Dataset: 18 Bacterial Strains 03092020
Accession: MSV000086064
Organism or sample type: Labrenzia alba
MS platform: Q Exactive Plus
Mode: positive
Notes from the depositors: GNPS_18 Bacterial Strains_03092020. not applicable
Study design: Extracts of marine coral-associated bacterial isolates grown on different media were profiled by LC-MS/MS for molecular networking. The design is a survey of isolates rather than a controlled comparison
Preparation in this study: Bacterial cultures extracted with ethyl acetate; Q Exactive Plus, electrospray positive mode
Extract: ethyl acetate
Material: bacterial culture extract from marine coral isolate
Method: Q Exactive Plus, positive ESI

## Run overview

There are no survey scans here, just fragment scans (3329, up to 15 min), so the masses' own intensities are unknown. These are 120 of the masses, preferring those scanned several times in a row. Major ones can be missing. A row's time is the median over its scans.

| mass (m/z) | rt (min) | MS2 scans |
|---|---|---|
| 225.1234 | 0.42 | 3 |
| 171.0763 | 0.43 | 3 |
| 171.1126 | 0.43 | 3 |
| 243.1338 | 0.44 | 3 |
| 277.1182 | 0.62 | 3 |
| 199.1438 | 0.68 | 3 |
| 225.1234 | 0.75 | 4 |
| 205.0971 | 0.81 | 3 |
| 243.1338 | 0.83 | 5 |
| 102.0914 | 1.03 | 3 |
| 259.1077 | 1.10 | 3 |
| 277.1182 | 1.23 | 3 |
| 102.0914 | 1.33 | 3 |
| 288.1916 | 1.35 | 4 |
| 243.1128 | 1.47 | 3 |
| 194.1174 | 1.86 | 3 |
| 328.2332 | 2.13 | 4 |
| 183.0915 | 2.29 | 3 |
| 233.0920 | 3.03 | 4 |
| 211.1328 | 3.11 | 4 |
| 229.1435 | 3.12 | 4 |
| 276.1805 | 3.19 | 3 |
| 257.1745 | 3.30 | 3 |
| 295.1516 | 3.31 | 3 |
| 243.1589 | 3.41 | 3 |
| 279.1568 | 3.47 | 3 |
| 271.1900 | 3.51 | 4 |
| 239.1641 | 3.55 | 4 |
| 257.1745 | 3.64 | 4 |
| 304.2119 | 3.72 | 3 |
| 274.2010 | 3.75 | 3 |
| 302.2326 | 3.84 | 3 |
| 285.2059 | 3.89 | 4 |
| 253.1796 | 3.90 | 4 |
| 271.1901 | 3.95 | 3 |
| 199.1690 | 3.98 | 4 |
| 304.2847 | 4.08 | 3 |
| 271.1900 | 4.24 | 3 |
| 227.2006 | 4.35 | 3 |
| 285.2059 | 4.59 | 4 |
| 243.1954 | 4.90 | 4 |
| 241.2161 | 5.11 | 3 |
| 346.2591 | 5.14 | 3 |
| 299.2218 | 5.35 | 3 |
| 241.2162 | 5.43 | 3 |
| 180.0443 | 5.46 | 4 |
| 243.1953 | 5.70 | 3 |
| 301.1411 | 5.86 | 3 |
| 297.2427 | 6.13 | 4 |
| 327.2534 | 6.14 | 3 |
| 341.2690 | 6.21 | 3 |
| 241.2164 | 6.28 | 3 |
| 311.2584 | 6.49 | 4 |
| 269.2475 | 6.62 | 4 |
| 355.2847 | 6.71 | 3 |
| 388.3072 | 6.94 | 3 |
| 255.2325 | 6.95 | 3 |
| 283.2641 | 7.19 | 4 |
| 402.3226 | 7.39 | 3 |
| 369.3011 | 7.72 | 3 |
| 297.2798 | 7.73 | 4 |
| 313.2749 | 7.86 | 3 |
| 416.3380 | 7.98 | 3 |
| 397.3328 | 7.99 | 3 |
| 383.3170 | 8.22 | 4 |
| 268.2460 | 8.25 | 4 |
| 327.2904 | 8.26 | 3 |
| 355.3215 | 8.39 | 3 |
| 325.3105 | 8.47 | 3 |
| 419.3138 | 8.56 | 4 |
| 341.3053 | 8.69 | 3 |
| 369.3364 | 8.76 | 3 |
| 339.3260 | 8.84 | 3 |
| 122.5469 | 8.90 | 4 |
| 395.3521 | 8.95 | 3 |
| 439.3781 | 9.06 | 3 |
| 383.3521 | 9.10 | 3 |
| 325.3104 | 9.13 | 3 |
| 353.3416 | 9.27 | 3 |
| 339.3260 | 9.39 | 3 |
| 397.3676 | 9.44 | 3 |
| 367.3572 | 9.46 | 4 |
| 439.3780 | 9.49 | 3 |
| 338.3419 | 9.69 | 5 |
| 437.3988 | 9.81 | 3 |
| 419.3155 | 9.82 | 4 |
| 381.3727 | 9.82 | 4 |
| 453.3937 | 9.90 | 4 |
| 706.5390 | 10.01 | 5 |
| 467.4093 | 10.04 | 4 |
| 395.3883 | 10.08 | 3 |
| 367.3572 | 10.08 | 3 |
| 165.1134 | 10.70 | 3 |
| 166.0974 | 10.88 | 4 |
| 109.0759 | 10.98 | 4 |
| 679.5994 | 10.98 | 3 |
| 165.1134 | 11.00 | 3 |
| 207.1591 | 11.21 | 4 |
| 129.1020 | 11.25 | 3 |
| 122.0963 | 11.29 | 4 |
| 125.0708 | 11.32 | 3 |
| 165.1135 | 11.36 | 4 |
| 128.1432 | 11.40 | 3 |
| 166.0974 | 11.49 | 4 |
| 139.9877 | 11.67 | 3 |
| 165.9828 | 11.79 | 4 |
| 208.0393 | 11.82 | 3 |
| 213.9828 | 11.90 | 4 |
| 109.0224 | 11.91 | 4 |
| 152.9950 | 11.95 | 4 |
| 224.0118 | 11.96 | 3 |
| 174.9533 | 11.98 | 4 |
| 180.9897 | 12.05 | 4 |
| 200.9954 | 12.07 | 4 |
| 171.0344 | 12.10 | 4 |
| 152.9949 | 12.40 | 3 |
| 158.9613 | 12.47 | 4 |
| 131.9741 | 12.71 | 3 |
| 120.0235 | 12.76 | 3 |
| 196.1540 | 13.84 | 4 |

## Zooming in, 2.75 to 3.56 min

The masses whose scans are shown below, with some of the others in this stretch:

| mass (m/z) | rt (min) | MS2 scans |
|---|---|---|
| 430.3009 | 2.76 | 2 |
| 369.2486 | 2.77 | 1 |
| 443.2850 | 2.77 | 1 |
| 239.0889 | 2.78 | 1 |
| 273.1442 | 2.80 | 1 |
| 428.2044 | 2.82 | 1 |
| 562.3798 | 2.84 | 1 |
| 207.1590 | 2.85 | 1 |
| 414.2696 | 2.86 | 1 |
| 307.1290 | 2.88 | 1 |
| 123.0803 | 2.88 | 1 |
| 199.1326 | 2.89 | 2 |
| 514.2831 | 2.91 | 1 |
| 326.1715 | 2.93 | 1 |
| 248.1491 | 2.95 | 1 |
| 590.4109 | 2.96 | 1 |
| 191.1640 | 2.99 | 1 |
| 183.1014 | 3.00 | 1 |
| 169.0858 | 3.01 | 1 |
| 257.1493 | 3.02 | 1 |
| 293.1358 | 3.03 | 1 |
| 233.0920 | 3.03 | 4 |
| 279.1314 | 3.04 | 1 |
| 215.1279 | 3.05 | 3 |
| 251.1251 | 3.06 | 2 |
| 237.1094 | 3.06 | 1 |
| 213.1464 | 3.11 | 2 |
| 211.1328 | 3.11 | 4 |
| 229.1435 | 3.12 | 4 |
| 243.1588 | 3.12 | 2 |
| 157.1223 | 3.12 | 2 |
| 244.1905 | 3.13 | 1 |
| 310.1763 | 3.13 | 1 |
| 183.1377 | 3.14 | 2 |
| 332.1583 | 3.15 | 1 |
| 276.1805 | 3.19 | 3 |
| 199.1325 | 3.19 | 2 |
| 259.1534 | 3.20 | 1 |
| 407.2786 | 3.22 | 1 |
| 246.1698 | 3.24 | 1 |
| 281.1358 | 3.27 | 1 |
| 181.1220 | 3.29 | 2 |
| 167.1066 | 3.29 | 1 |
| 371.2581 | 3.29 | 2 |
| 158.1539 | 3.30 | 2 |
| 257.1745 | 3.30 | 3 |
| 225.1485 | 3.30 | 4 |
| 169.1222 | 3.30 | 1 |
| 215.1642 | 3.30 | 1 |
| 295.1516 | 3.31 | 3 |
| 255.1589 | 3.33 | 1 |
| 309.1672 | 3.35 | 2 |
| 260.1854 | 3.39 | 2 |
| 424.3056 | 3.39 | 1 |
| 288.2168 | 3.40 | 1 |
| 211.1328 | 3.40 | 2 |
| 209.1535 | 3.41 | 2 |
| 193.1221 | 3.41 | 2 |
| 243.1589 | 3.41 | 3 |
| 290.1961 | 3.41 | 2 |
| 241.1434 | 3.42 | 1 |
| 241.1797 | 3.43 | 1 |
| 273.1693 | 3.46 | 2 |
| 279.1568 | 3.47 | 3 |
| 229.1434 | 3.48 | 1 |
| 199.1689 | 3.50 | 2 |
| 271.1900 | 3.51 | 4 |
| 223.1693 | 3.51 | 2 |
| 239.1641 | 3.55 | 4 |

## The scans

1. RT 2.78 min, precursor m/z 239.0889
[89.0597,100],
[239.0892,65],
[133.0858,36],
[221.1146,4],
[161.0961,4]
Ion C10H16NaO5+, likely [M+Na]+ of C10H16O5; structure open. This scan alone may not settle the call.
Annotated peaks: 239.0892: C10H16NaO5+ (precursor); 133.0858: C6H13O3+; 89.0597: C4H9O2+

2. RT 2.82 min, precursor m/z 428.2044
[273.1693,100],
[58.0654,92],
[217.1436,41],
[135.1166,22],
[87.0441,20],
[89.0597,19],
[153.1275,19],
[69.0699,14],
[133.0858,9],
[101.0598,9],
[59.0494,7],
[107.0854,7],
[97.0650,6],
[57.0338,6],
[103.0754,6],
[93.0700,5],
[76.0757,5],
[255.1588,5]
Formula candidates: C17H35NO9P+, score 0.73; C22H31NNaO6+, score 0.17. Under C17H35NO9P+: fragments: 273.1693 C14H25O5+, 255.1588 C14H23O4+, 217.1436 C11H21O4+, 153.1275 C10H17O+, 135.1166 C10H15+, 133.0858 C6H13O3+, 107.0854 C8H11+, 103.0754 C5H11O2+, 101.0598 C5H9O2+, 97.0650 C6H9O+, 93.0700 C7H9+, 89.0597 C4H9O2+, 87.0441 C4H7O2+, 76.0757 C3H10NO+, 69.0699 C5H9+, 59.0494 C3H7O+, 58.0654 C3H8N+, 57.0338 C3H5O+.

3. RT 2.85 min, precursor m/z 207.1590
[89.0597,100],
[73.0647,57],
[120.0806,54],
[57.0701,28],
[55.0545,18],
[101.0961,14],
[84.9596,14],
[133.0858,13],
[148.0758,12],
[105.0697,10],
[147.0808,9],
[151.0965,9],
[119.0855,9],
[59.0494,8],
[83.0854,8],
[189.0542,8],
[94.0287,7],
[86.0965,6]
Low-mass fragments fit 133.0858 C6H13O3+, 120.0806 C8H10N+, 101.0961 C6H13O+, 89.0597 C4H9O2+, 86.0965 C5H12N+, 73.0647 C4H9O+, 59.0494 C3H7O+, 57.0701 C4H9+.

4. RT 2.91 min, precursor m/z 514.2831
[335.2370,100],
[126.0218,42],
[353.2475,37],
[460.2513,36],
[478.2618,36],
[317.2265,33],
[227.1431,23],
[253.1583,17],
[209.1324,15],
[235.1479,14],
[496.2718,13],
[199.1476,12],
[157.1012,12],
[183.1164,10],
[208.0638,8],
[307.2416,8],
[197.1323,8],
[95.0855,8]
[M+H]+ of C26H43NO7S; best candidate, uncertain: 7-oxo-taurodeoxycholate, CC(CCC(=O)NCCS(=O)(=O)O)C1CCC2C3C(=O)CC4CC(O)CCC4(C)C3CC(O)C12C. Class: Steroids and steroid derivatives.
Annotated peaks: 496.2718: C26H42NO6S+ (H2O lost); 478.2618: C26H40NO5S+ (2 H2O lost); 460.2513: C26H38NO4S+ (3 H2O lost); 353.2475: C24H33O2+; 335.2370: C24H31O+; 317.2265: C24H29+; 307.2416: C23H31+; 253.1583: C18H21O+; 235.1479: C18H19+; 227.1431: C16H19O+; 209.1324: C16H17+; 208.0638: C7H14NO4S+; 199.1476: C15H19+; 197.1323: C15H17+; 183.1164: C14H15+; 157.1012: C12H13+; 126.0218: C2H8NO3S+; 95.0855: C7H11+
Structure candidates for C26H43NO7S [M+H]+, most likely first: 7-oxo-taurodeoxycholate, CC(CCC(=O)NCCS(=O)(=O)O)C1CCC2C3C(=O)CC4CC(O)CCC4(C)C3CC(O)C12C (0.54); none of these (0.46)

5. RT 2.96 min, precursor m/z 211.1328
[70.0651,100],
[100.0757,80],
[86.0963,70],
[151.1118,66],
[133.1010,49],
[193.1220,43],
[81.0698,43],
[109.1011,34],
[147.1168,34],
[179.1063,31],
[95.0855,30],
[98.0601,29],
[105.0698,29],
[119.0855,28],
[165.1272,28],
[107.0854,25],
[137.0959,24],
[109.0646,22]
Losses from the precursor: H2O to 193.1220, CH4O to 179.1063, C2H4O2 to 151.1118, CH2O2 + H2O to 147.1168. Low-mass fragments fit 151.1118 C10H15O+, 147.1168 C11H15+, 133.1010 C10H13+, 119.0855 C9H11+, 109.1011 C8H13+, 109.0646 C7H9O+, 107.0854 C8H11+, 105.0698 C8H9+, 95.0855 C7H11+, 86.0963 C5H12N+, 81.0698 C6H9+.

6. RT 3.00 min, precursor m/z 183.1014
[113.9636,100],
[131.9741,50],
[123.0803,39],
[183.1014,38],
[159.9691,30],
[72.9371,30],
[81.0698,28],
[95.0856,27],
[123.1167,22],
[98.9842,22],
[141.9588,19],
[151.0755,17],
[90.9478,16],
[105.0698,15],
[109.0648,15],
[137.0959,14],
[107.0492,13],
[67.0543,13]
Composition C10H15O3+; not identified further. This scan alone may not settle the call. Some main peaks are unassigned, so the spectrum may be mixed.

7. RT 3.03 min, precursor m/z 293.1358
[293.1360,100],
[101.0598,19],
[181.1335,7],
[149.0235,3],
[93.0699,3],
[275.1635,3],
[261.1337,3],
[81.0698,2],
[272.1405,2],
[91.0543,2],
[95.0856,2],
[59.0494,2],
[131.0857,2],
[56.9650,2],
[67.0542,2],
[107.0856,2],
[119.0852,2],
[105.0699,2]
Ion formula probably C14H22NaO5+.
Annotated peaks: 293.1360: C14H22NaO5+ (precursor); 149.0235: C8H5O3+; 131.0857: C10H11+; 119.0852: C9H11+; 107.0856: C8H11+; 105.0699: C8H9+; 101.0598: C5H9O2+; 95.0856: C7H11+; 93.0699: C7H9+; 91.0543: C7H7+; 81.0698: C6H9+; 67.0542: C5H7+; 59.0494: C3H7O+

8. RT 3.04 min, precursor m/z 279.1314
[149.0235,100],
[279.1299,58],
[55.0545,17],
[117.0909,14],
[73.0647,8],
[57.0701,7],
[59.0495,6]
Low-mass fragments fit 117.0909 C6H13O2+, 73.0647 C4H9O+, 59.0495 C3H7O+, 57.0701 C4H9+, 55.0545 C4H7+.

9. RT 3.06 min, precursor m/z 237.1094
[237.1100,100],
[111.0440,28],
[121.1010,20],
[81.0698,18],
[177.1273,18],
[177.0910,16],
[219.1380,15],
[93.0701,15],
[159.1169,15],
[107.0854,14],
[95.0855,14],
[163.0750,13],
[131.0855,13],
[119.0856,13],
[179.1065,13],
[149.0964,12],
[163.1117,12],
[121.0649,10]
Ion formula probably C11H18NaO4+. Another ion of the same compound would help confirm this.
Annotated peaks: 237.1100: C11H18NaO4+ (precursor); 179.1065: C11H15O2+; 177.0910: C11H13O2+; 163.1117: C11H15O+; 163.0750: C10H11O2+; 149.0964: C10H13O+; 131.0855: C10H11+; 121.0649: C8H9O+; 119.0856: C9H11+; 111.0440: C6H7O2+; 107.0854: C8H11+; 95.0855: C7H11+; 93.0701: C7H9+; 81.0698: C6H9+

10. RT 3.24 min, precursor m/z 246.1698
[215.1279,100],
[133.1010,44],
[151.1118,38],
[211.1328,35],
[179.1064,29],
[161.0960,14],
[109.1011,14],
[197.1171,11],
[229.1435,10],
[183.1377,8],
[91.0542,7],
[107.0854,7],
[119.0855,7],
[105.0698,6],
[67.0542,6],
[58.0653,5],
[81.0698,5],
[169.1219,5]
Composition C12H24NO4+; not identified further.
Annotated peaks: 229.1435: C12H21O4+ (NH3 lost); 215.1279: C11H19O4+ (CH5N lost); 211.1328: C12H19O3+ (H2O + NH3 lost); 197.1171: C11H17O3+; 183.1377: C11H19O2+ (CH5NO2 lost); 179.1064: C11H15O2+; 169.1219: C10H17O2+ (C2H7NO2 lost); 161.0960: C11H13O+; 151.1118: C10H15O+; 133.1010: C10H13+; 119.0855: C9H11+; 109.1011: C8H13+; 107.0854: C8H11+; 105.0698: C8H9+; 91.0542: C7H7+; 81.0698: C6H9+; 67.0542: C5H7+

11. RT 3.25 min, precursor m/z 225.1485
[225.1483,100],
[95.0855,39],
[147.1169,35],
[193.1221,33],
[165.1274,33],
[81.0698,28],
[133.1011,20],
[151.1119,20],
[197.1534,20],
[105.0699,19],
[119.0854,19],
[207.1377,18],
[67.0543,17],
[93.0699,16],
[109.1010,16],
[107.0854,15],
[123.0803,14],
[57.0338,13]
Composition C13H21O3+; not identified further.
Annotated peaks: 225.1483: C13H21O3+ (precursor); 207.1377: C13H19O2+ (H2O lost); 197.1534: C12H21O2+ (CO lost); 193.1221: C12H17O2+ (CH4O lost); 165.1274: C11H17O+ (C2H4O2 lost); 151.1119: C10H15O+ (C3H6O2 lost); 147.1169: C11H15+ (C2H6O3 lost); 133.1011: C10H13+ (C3H8O3 lost); 123.0803: C8H11O+; 119.0854: C9H11+; 109.1010: C8H13+; 107.0854: C8H11+; 105.0699: C8H9+; 95.0855: C7H11+; 93.0699: C7H9+; 81.0698: C6H9+; 67.0543: C5H7+; 57.0338: C3H5O+

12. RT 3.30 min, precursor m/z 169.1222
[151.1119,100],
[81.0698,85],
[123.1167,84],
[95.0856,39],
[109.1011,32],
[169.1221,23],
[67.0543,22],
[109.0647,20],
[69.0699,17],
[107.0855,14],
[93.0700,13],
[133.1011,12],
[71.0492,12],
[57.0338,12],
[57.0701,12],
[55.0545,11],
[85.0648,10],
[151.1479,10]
Composition C10H17O2+; not identified further.
Annotated peaks: 169.1221: C10H17O2+ (precursor); 151.1119: C10H15O+ (H2O lost); 133.1011: C10H13+ (2 H2O lost); 123.1167: C9H15+ (CH2O2 lost); 109.1011: C8H13+ (C2H4O2 lost); 109.0647: C7H9O+ (C3H8O lost); 107.0855: C8H11+ (C2H6O2 lost); 95.0856: C7H11+ (C3H6O2 lost); 93.0700: C7H9+ (C3H8O2 lost); 85.0648: C5H9O+ (C5H8O lost); 81.0698: C6H9+ (C4H8O2 lost); 71.0492: C4H7O+ (C6H10O lost); 69.0699: C5H9+; 67.0543: C5H7+; 57.0701: C4H9+; 57.0338: C3H5O+; 55.0545: C4H7+

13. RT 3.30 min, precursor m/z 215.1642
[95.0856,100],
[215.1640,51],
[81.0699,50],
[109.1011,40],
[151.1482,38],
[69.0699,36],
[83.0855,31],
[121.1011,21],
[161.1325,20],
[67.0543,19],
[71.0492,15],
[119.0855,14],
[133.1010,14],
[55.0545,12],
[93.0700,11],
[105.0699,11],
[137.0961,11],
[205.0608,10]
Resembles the [M+H-H2O]+ spectrum of Dodecanedioic acid (O=C(O)CCCCCCCCCCC(=O)O, m/z 213.1485); the precursor differs by +H2. That gives C12H23O3+. Most simply two more hydrogens (a reduced form), position undetermined. The formula is firmer than the structure.
Annotated peaks: 215.1640: C12H23O3+ (precursor); 161.1325: C12H17+ (3 H2O lost); 151.1482: C11H19+ (CH2O2 + H2O lost); 133.1010: C10H13+; 119.0855: C9H11+; 109.1011: C8H13+; 105.0699: C8H9+; 95.0856: C7H11+; 93.0700: C7H9+; 83.0855: C6H11+; 81.0699: C6H9+; 71.0492: C4H7O+; 69.0699: C5H9+; 67.0543: C5H7+; 55.0545: C4H7+

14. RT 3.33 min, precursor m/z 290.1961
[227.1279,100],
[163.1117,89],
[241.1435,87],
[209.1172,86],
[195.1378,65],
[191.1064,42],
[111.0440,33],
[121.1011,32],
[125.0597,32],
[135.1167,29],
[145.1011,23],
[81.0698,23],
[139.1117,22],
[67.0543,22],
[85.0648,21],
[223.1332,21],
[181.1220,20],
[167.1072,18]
Ion C14H28NO5+, likely [M+NH4]+ of C14H24O5; structure open.
Annotated peaks: 241.1435: C13H21O4+; 227.1279: C12H19O4+; 223.1332: C13H19O3+; 209.1172: C12H17O3+; 195.1378: C12H19O2+; 191.1064: C12H15O2+; 181.1220: C11H17O2+; 163.1117: C11H15O+; 145.1011: C11H13+; 139.1117: C9H15O+; 135.1167: C10H15+; 125.0597: C7H9O2+; 111.0440: C6H7O2+; 85.0648: C5H9O+; 81.0698: C6H9+; 67.0543: C5H7+

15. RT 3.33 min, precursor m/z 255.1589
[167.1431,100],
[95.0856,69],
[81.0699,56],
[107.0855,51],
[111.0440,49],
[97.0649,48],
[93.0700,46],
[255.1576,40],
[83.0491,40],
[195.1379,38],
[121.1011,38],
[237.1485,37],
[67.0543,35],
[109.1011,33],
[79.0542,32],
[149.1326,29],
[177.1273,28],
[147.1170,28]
Composition C14H23O4+; not identified further.
Annotated peaks: 255.1576: C14H23O4+ (precursor); 237.1485: C14H21O3+ (H2O lost); 195.1379: C12H19O2+ (C2H4O2 lost); 177.1273: C12H17O+ (C2H6O3 lost); 167.1431: C11H19O+ (C3H4O3 lost); 149.1326: C11H17+; 147.1170: C11H15+; 111.0440: C6H7O2+; 109.1011: C8H13+; 107.0855: C8H11+; 97.0649: C6H9O+; 95.0856: C7H11+; 93.0700: C7H9+; 83.0491: C5H7O+; 81.0699: C6H9+; 79.0542: C6H7+; 67.0543: C5H7+

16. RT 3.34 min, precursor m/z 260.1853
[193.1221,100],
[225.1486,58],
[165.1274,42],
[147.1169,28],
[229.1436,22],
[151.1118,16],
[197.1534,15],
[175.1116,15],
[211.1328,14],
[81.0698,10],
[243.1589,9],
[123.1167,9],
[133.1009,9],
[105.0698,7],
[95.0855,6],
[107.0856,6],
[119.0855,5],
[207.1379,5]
Composition C13H26NO4+; not identified further.
Annotated peaks: 243.1589: C13H23O4+ (NH3 lost); 229.1436: C12H21O4+ (CH5N lost); 225.1486: C13H21O3+ (H2O + NH3 lost); 211.1328: C12H19O3+; 207.1379: C13H19O2+ (2 H2O + NH3 lost); 197.1534: C12H21O2+ (CH5NO2 lost); 193.1221: C12H17O2+; 175.1116: C12H15O+; 165.1274: C11H17O+; 151.1118: C10H15O+; 147.1169: C11H15+; 133.1009: C10H13+; 123.1167: C9H15+; 119.0855: C9H11+; 107.0856: C8H11+; 105.0698: C8H9+; 95.0855: C7H11+; 81.0698: C6H9+

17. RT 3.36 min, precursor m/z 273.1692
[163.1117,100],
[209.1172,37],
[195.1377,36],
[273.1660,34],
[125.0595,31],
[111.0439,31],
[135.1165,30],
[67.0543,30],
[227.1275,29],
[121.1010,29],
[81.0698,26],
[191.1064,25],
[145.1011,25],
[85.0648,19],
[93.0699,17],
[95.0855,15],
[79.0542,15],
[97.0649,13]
Appears at about the same time as scan 14, and together they fit one molecule, C14H24O5, as [M+NH4]+ there and [M+H]+ here. So this ion is probably C14H25O5+.
Annotated peaks: 227.1275: C12H19O4+ (C2H6O lost); 209.1172: C12H17O3+; 195.1377: C12H19O2+ (C2H6O3 lost); 191.1064: C12H15O2+; 163.1117: C11H15O+; 145.1011: C11H13+; 135.1165: C10H15+; 125.0595: C7H9O2+; 111.0439: C6H7O2+; 97.0649: C6H9O+; 95.0855: C7H11+; 93.0699: C7H9+; 85.0648: C5H9O+; 81.0698: C6H9+; 79.0542: C6H7+; 67.0543: C5H7+

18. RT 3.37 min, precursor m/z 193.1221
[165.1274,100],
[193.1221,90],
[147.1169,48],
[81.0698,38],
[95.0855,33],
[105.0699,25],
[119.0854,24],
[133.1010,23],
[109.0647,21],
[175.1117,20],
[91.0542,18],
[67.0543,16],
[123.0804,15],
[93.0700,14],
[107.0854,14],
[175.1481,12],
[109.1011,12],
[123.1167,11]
Composition C12H17O2+; not identified further.
Annotated peaks: 193.1221: C12H17O2+ (precursor); 175.1117: C12H15O+ (H2O lost); 165.1274: C11H17O+ (CO lost); 147.1169: C11H15+ (CH2O2 lost); 133.1010: C10H13+ (C2H4O2 lost); 123.1167: C9H15+ (C3H2O2 lost); 123.0804: C8H11O+ (C4H6O lost); 119.0854: C9H11+ (C3H6O2 lost); 109.1011: C8H13+ (C4H4O2 lost); 109.0647: C7H9O+ (C5H8O lost); 107.0854: C8H11+ (C4H6O2 lost); 105.0699: C8H9+ (C4H8O2 lost); 95.0855: C7H11+ (C5H6O2 lost); 93.0700: C7H9+; 91.0542: C7H7+; 81.0698: C6H9+; 67.0543: C5H7+

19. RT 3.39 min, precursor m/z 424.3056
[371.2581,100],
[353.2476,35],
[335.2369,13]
Composition C24H42NO5+; not identified further. Class: Steroids and steroid derivatives.
Annotated peaks: 371.2581: C24H35O3+ (2 H2O + NH3 lost); 353.2476: C24H33O2+; 335.2369: C24H31O+

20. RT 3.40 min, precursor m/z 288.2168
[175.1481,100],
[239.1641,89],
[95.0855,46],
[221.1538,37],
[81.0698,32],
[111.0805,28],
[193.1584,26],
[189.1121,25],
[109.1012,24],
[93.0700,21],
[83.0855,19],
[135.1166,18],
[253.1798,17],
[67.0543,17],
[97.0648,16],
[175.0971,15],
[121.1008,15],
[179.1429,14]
Ion C15H30NO4+, likely [M+NH4]+ of C15H26O4; structure open.
Annotated peaks: 253.1798: C15H25O3+ (H2O + NH3 lost); 239.1641: C14H23O3+; 221.1538: C14H21O2+; 193.1584: C13H21O+; 189.1121: C9H17O4+ (C6H13N lost); 179.1429: C12H19O+; 175.1481: C13H19+; 175.0971: C8H15O4+; 135.1166: C10H15+; 111.0805: C7H11O+; 109.1012: C8H13+; 97.0648: C6H9O+; 95.0855: C7H11+; 93.0700: C7H9+; 83.0855: C6H11+; 81.0698: C6H9+; 67.0543: C5H7+

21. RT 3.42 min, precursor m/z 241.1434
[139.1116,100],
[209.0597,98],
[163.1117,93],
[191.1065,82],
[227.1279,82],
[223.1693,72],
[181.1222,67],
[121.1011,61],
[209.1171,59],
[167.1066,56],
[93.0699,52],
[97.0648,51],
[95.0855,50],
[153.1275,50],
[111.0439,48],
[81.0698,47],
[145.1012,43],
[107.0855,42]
Composition C13H21O4+; not identified further.
Annotated peaks: 227.1279: C12H19O4+ (CH2 lost); 209.1171: C12H17O3+ (CH4O lost); 191.1065: C12H15O2+; 181.1222: C11H17O2+ (C2H4O2 lost); 167.1066: C10H15O2+ (C3H6O2 lost); 163.1117: C11H15O+ (C2H6O3 lost); 153.1275: C10H17O+ (C3H4O3 lost); 145.1012: C11H13+; 139.1116: C9H15O+; 111.0439: C6H7O2+; 107.0855: C8H11+; 97.0648: C6H9O+; 95.0855: C7H11+; 93.0699: C7H9+; 81.0698: C6H9+

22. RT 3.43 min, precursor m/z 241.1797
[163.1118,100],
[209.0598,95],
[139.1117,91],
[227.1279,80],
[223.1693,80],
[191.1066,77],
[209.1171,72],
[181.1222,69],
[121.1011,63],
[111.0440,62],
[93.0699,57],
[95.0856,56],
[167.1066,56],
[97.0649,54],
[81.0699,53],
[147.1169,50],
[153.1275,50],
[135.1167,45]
Composition C14H25O3+; not identified further.
Annotated peaks: 223.1693: C14H23O2+ (H2O lost); 181.1222: C11H17O2+ (C3H8O lost); 167.1066: C10H15O2+ (C4H10O lost); 163.1118: C11H15O+; 153.1275: C10H17O+ (C4H8O2 lost); 147.1169: C11H15+; 139.1117: C9H15O+; 135.1167: C10H15+; 111.0440: C6H7O2+; 97.0649: C6H9O+; 95.0856: C7H11+; 93.0699: C7H9+; 81.0699: C6H9+

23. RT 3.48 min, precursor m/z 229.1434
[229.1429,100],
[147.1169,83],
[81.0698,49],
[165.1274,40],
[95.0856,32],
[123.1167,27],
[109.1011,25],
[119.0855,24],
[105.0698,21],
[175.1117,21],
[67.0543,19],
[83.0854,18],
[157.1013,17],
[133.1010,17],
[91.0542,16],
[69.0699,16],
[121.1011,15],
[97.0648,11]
FA 12:2;O2, C12H20O4, [M+H]+ (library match).
Annotated peaks: 229.1429: C12H21O4+ (precursor); 175.1117: C12H15O+ (3 H2O lost); 165.1274: C11H17O+ (CH2O2 + H2O lost); 157.1013: C12H13+; 147.1169: C11H15+; 133.1010: C10H13+; 123.1167: C9H15+; 119.0855: C9H11+; 109.1011: C8H13+; 105.0698: C8H9+; 97.0648: C6H9O+; 95.0856: C7H11+; 91.0542: C7H7+; 83.0854: C6H11+; 81.0698: C6H9+; 69.0699: C5H9+; 67.0543: C5H7+

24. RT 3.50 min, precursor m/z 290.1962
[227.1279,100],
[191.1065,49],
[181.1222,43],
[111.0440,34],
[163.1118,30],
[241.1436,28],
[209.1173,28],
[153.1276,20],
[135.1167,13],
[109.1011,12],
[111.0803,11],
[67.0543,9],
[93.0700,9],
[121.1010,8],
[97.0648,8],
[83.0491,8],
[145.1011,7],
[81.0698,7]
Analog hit: 4-Oxododecanedioic acid | O=C(O)CCCCCCCC(=O)CCC(=O)O | [M+NH4]+ | delta +28.0313 | +C2H4. That gives C14H24O5 ([M+NH4]+). The formula is firmer than the structure.
Annotated peaks: 227.1279: C12H19O4+; 209.1173: C12H17O3+; 191.1065: C12H15O2+; 181.1222: C11H17O2+; 163.1118: C11H15O+; 153.1276: C10H17O+; 145.1011: C11H13+; 135.1167: C10H15+; 111.0803: C7H11O+; 111.0440: C6H7O2+; 109.1011: C8H13+; 97.0648: C6H9O+; 93.0700: C7H9+; 83.0491: C5H7O+

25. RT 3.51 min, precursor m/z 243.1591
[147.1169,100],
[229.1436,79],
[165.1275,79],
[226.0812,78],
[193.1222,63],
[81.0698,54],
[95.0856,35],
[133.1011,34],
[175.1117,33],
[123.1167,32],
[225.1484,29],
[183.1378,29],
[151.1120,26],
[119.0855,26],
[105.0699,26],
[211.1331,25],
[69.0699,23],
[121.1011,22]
Composition C13H23O4+; not identified further.
Annotated peaks: 229.1436: C12H21O4+ (CH2 lost); 225.1484: C13H21O3+ (H2O lost); 211.1331: C12H19O3+ (CH4O lost); 193.1222: C12H17O2+; 183.1378: C11H19O2+ (C2H4O2 lost); 175.1117: C12H15O+; 165.1275: C11H17O+ (C2H6O3 lost); 151.1120: C10H15O+ (C3H8O3 lost); 147.1169: C11H15+; 133.1011: C10H13+; 123.1167: C9H15+; 119.0855: C9H11+; 105.0699: C8H9+; 95.0856: C7H11+; 81.0698: C6H9+; 69.0699: C5H9+

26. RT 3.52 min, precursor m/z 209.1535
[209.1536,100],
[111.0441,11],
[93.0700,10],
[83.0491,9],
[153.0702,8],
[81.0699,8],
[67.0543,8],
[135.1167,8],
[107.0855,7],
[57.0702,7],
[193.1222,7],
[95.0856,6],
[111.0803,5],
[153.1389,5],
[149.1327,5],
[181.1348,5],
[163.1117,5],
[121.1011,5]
Composition C13H21O2+; not identified further.
Annotated peaks: 209.1536: C13H21O2+ (precursor); 193.1222: C12H17O2+ (CH4 lost); 163.1117: C11H15O+ (C2H6O lost); 149.1327: C11H17+ (C2H4O2 lost); 135.1167: C10H15+ (C3H6O2 lost); 111.0803: C7H11O+ (C6H10O lost); 111.0441: C6H7O2+ (C7H14 lost); 107.0855: C8H11+; 95.0856: C7H11+; 93.0700: C7H9+; 83.0491: C5H7O+; 81.0699: C6H9+; 67.0543: C5H7+; 57.0702: C4H9+

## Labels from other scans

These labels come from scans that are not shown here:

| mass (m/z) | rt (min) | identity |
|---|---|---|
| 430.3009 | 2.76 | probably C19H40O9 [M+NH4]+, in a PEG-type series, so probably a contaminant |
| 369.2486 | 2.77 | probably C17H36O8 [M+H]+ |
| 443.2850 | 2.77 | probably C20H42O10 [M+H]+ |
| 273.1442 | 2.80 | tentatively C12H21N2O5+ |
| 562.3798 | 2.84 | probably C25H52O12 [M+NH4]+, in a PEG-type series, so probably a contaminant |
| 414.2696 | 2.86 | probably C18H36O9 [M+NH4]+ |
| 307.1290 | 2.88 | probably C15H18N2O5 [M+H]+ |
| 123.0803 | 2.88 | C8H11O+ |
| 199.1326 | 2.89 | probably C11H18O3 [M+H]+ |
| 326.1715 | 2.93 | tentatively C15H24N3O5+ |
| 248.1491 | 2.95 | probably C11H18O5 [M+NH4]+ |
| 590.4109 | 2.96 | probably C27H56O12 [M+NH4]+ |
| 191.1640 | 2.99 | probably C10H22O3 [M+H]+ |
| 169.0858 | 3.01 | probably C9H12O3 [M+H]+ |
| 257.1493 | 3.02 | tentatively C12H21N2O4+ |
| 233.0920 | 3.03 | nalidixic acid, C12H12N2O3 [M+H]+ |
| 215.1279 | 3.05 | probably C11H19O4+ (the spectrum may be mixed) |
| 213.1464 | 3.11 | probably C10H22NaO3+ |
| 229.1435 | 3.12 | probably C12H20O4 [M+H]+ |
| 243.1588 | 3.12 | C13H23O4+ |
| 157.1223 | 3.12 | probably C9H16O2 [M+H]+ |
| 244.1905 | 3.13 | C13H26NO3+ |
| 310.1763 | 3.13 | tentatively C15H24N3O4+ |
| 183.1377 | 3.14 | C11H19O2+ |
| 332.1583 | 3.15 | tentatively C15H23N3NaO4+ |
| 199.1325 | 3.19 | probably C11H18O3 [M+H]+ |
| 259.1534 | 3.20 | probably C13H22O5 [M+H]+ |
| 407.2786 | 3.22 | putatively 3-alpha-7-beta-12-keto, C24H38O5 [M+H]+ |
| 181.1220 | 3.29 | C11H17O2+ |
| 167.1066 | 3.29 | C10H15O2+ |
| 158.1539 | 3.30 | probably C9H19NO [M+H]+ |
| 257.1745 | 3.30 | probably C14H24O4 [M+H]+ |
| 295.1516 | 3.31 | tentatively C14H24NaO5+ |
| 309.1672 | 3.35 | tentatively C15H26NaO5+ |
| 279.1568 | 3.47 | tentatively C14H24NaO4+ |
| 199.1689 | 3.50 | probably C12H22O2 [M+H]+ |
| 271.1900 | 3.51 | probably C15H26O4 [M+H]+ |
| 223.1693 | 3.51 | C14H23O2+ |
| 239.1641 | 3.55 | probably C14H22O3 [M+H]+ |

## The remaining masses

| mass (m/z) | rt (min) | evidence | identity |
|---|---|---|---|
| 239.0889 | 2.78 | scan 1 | probably C10H16O5 [M+Na]+ |
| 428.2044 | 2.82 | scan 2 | unassigned |
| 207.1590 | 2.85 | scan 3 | unassigned |
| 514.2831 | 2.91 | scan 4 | tentatively 7-oxo-taurodeoxycholate, C26H43NO7S [M+H]+ |
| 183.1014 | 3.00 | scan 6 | probably C10H15O3+ (the spectrum may be mixed) |
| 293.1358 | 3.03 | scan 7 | tentatively C14H22NaO5+ |
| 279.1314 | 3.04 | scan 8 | unassigned |
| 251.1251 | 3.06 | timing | probably [M+Na]+ of the molecule that gives 229.1435 (C12H20O4) |
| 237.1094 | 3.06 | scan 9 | tentatively C11H18NaO4+ |
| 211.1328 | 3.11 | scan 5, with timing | probably [M+H-H2O]+ of the molecule that gives 229.1435 (C12H20O4) |
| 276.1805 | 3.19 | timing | probably [M+NH4]+ of the molecule that gives 259.1534 (C13H22O5) |
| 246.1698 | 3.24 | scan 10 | C12H24NO4+ |
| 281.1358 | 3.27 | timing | probably [M+Na]+ of the molecule that gives 259.1534 (C13H22O5) |
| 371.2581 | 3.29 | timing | probably [M+H-2H2O]+ of the molecule that gives 407.2786 (putatively 3-alpha-7-beta-12-keto) |
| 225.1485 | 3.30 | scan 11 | C13H21O3+ |
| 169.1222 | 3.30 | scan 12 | C10H17O2+ |
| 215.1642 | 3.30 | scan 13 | C12H23O3+ |
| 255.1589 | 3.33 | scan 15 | C14H23O4+ |
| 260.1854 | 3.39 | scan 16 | C13H26NO4+ |
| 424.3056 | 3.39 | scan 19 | C24H42NO5+ |
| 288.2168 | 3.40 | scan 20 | probably C15H26O4 [M+NH4]+ |
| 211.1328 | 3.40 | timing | probably [M+H-H2O]+ of the molecule that gives 229.1434 (putatively FA 12:2;O2) |
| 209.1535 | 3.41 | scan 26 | C13H21O2+ |
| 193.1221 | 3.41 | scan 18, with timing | probably [M+H-2H2O]+ of the molecule that gives 229.1434 (putatively FA 12:2;O2) |
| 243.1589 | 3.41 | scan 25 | C13H23O4+ |
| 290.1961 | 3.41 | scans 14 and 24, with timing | probably [M+NH4]+ of the molecule that gives 273.1693 (C14H24O5) |
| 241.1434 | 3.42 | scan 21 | C13H21O4+ |
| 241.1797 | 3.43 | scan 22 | C14H25O3+ |
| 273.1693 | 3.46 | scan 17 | probably C14H24O5 [M+H]+ |
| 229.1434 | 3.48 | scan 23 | putatively FA 12:2;O2, C12H20O4 [M+H]+ |

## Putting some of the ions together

- At 3.12 min, 3 masses probably come from one molecule, C12H20O4: 229.1435 [M+H]+, 251.1251 [M+Na]+ and 211.1328 [M+H-H2O]+.
- At 3.20 min, 3 masses probably come from one molecule, C13H22O5: 259.1534 [M+H]+, 281.1358 [M+Na]+ and 276.1805 [M+NH4]+.
- At 3.22 min, 2 masses probably come from one molecule, putatively 3-alpha-7-beta-12-keto (C24H38O5): 407.2786 [M+H]+ and 371.2581 [M+H-2H2O]+.
- At 3.46 min, 2 masses probably come from one molecule, C14H24O5: 273.1693 [M+H]+ and 290.1961 [M+NH4]+.
- At 3.48 min, 3 masses probably come from one molecule, putatively FA 12:2;O2 (C12H20O4): 229.1434 [M+H]+, 211.1328 [M+H-H2O]+ and 193.1221 [M+H-2H2O]+.